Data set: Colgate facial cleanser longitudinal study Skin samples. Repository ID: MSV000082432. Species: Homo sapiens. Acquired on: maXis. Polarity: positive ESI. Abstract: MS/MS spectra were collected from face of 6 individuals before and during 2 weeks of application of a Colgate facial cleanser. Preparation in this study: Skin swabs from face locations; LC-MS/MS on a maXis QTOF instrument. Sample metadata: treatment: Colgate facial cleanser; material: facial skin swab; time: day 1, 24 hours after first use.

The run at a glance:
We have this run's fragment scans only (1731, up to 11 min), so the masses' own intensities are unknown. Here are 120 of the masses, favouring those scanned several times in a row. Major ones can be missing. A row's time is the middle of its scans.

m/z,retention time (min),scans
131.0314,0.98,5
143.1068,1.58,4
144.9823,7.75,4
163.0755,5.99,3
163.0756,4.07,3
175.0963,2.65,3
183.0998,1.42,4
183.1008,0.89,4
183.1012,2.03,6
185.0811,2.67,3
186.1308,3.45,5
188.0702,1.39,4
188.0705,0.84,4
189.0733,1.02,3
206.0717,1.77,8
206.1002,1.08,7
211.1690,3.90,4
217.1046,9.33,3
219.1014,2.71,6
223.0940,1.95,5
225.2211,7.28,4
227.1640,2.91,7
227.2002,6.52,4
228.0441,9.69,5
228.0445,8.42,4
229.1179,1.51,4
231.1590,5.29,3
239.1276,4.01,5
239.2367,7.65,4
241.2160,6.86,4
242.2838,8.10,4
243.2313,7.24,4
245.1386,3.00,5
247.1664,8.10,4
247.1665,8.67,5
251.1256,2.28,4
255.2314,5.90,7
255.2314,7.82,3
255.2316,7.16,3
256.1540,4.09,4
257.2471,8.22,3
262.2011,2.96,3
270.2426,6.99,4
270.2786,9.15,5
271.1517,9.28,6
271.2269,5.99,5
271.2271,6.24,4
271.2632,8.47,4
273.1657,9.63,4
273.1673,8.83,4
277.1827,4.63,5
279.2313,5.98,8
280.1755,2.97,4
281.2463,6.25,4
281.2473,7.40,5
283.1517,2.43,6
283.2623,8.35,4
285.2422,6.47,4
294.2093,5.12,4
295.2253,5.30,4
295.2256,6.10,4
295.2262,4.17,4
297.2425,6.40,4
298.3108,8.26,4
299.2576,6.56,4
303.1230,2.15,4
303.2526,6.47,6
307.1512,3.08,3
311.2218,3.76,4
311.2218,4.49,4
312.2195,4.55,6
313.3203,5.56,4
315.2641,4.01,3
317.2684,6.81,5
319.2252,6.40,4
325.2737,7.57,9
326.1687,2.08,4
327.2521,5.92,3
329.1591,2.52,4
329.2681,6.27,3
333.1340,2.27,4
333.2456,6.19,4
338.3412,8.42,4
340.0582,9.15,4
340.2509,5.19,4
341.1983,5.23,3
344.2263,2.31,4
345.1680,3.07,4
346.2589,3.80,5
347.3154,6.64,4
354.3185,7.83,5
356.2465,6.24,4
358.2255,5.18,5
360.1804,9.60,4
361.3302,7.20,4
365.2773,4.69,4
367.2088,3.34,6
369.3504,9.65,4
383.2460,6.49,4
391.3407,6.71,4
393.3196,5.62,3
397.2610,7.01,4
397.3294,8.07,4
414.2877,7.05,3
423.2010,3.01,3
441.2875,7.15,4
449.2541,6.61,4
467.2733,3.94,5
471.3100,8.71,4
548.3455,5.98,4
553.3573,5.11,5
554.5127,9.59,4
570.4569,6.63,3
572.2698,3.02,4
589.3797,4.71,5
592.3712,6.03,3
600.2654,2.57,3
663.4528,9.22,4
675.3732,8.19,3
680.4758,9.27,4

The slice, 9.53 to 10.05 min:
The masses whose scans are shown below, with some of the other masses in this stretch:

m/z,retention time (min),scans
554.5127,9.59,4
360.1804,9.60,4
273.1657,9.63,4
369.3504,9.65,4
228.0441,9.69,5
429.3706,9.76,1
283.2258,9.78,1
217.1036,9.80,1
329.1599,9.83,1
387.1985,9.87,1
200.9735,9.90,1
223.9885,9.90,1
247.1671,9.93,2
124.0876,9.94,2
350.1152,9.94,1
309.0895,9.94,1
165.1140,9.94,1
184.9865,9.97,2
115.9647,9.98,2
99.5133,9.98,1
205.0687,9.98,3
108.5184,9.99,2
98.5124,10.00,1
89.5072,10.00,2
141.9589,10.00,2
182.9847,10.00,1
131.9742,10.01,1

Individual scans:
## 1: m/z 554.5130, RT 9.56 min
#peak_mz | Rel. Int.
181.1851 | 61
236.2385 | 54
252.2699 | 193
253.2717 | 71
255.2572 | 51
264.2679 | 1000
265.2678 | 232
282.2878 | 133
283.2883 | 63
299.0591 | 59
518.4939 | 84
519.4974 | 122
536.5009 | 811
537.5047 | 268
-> C34H68NO4+; most likely C34H67NO4 as [M+H]+. No structure assigned. Likely class: Organooxygen compounds.
Fragment ions:
536.5009 = C34H66NO3+ (H2O lost)
518.4939 = C34H64NO2+ (2 H2O lost)
264.2679 = C18H34N+
252.2699 = C17H34N+
236.2385 = C16H30N+

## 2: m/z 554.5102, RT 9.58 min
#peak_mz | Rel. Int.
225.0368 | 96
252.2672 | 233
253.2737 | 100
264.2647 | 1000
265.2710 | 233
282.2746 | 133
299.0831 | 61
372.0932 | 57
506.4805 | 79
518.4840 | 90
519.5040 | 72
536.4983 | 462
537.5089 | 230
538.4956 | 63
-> Composition C34H68NO4+; not identified further. Much of the strong signal is not assigned to this ion.

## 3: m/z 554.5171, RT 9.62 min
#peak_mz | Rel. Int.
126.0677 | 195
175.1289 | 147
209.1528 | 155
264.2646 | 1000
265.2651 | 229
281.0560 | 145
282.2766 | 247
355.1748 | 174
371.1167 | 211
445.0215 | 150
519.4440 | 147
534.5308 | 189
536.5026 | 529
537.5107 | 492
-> Best ion formula, uncertain: C34H68NO4+. Much of the strong signal is not assigned to this ion.

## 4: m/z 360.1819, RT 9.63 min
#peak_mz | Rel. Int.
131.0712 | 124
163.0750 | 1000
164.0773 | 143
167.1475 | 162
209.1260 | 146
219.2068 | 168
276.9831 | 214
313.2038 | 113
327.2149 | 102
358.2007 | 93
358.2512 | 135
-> Best ion formula, uncertain: C20H26NO5+. Another ion of the same compound would help confirm this.
Fragment ions:
163.0750 = C10H11O2+ (C10H15NO3 lost)
131.0712 = C6H11O3+

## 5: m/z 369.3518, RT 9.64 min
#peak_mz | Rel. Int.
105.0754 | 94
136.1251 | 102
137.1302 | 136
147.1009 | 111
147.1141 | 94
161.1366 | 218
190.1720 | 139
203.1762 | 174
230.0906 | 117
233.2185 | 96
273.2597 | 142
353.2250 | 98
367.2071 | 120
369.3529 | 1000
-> Composition C27H45+; not identified further. A better scan would help confirm this.

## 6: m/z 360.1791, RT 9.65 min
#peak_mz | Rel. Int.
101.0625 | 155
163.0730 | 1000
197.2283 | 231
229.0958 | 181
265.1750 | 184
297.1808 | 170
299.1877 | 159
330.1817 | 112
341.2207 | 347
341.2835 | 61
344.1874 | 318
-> Best ion formula, uncertain: C20H26NO5+. Another ion of the same compound would help confirm this. Much of the strong signal is not assigned to this ion.

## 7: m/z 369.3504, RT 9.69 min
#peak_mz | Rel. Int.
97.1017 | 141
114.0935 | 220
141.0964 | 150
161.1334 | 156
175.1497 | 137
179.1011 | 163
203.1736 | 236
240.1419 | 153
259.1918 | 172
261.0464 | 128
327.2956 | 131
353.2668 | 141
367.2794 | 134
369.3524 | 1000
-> Composition C27H45+; not identified further. A better scan would help confirm this. Much of the strong signal is not assigned to this ion.

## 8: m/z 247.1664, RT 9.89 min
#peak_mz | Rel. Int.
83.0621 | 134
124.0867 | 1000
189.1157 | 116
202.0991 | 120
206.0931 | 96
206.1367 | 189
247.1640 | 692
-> Best ion formula, uncertain: C12H19N6+. A better scan would help confirm this.
Fragment ions:
247.1640 = C12H19N6+ (precursor)
124.0867 = C6H10N3+ (C6H9N3 lost)

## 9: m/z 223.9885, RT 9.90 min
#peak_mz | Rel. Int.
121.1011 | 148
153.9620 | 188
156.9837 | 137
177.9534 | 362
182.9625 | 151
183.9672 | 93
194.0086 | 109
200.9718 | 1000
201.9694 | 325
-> Reads as inorganic or metal-containing ion.

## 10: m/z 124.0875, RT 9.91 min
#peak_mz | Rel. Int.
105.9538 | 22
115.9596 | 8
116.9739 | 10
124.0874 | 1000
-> Best ion formula, uncertain: C6H10N3+. A better scan would help confirm this.

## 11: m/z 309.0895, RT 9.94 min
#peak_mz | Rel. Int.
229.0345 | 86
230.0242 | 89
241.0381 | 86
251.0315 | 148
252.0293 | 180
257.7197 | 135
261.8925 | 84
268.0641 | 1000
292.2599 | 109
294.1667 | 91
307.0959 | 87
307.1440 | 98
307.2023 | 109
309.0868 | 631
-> Composition C17H14ClN4+; not identified further.
Fragment ions:
309.0868 = C17H14ClN4+ (precursor)
268.0641 = C15H11ClN3+ (C2H3N lost)

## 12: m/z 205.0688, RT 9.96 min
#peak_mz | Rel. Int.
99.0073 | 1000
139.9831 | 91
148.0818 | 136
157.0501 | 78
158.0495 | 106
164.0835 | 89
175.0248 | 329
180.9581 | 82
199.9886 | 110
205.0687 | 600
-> Small ions: 99.0073 C4H3O3+. Tentative formulas, best first: C8H13O6+, score 0.33. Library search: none.

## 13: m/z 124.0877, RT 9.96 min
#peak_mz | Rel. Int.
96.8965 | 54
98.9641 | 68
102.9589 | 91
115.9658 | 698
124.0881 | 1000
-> Best ion formula, uncertain: C6H10N3+. A better scan would help confirm this.

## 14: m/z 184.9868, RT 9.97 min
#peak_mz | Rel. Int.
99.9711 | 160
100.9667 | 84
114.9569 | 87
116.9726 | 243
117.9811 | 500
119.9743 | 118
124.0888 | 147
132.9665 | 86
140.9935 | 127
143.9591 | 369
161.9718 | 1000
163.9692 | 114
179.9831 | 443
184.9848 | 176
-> Reads as inorganic or metal-containing ion.

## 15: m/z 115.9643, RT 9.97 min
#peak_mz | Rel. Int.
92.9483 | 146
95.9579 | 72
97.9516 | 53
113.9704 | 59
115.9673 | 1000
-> Reads as inorganic or metal-containing ion. A better scan would help confirm this.

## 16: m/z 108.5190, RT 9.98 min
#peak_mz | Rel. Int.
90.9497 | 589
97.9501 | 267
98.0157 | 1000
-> Reads as inorganic or metal-containing ion.

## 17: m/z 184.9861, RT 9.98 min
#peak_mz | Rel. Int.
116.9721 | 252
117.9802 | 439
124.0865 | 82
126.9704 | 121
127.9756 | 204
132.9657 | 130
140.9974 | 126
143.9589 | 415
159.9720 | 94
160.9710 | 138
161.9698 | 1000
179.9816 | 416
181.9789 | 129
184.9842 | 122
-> Reads as inorganic or metal-containing ion.

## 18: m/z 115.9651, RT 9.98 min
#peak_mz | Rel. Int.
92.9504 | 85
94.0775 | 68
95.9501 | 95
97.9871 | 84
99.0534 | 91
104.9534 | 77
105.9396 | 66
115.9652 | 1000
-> Reads as inorganic or metal-containing ion. A better scan would help confirm this.

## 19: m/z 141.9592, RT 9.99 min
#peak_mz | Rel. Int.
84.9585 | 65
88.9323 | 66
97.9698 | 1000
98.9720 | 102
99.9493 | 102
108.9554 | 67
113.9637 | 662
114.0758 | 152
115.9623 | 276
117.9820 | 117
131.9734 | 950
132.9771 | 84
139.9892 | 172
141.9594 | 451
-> Reads as inorganic or metal-containing ion.

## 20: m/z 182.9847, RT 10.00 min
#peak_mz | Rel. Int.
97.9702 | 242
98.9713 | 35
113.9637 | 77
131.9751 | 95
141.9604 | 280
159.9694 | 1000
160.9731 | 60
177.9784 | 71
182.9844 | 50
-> Reads as inorganic or metal-containing ion.

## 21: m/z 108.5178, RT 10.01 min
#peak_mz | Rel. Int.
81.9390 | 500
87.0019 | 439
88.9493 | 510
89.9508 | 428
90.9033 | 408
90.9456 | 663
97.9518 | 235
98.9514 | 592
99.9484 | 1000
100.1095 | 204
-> Reads as inorganic or metal-containing ion. A better scan would help confirm this.

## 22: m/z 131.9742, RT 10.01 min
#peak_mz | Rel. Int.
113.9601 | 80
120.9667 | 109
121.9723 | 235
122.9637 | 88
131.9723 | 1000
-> Reads as inorganic or metal-containing ion.

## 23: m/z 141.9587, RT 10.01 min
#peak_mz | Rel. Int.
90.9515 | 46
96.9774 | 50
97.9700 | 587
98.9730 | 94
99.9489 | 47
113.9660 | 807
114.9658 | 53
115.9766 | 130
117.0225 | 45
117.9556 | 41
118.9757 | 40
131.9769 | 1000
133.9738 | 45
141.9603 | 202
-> Reads as inorganic or metal-containing ion.

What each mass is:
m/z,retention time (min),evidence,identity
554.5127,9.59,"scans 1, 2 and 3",probably C34H67NO4 [M+H]+
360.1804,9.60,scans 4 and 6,tentatively C20H26NO5+
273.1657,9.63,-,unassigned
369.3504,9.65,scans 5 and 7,probably C27H45+
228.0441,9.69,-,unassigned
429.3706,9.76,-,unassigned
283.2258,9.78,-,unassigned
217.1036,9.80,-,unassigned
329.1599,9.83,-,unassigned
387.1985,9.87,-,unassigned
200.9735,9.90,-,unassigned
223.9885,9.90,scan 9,probably an inorganic or metal-containing ion
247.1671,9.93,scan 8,tentatively C12H19N6+
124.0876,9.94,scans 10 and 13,tentatively C6H10N3+
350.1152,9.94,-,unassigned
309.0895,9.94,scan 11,C17H14ClN4+
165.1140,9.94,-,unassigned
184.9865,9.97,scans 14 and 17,probably an inorganic or metal-containing ion
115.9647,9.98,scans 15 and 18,probably an inorganic or metal-containing ion
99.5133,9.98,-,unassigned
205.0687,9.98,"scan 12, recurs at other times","unassigned (perhaps background, or a peak's tail)"
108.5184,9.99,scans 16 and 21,probably an inorganic or metal-containing ion
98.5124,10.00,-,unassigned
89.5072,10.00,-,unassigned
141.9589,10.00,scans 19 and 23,probably an inorganic or metal-containing ion
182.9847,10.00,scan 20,probably an inorganic or metal-containing ion
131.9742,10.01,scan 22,probably an inorganic or metal-containing ion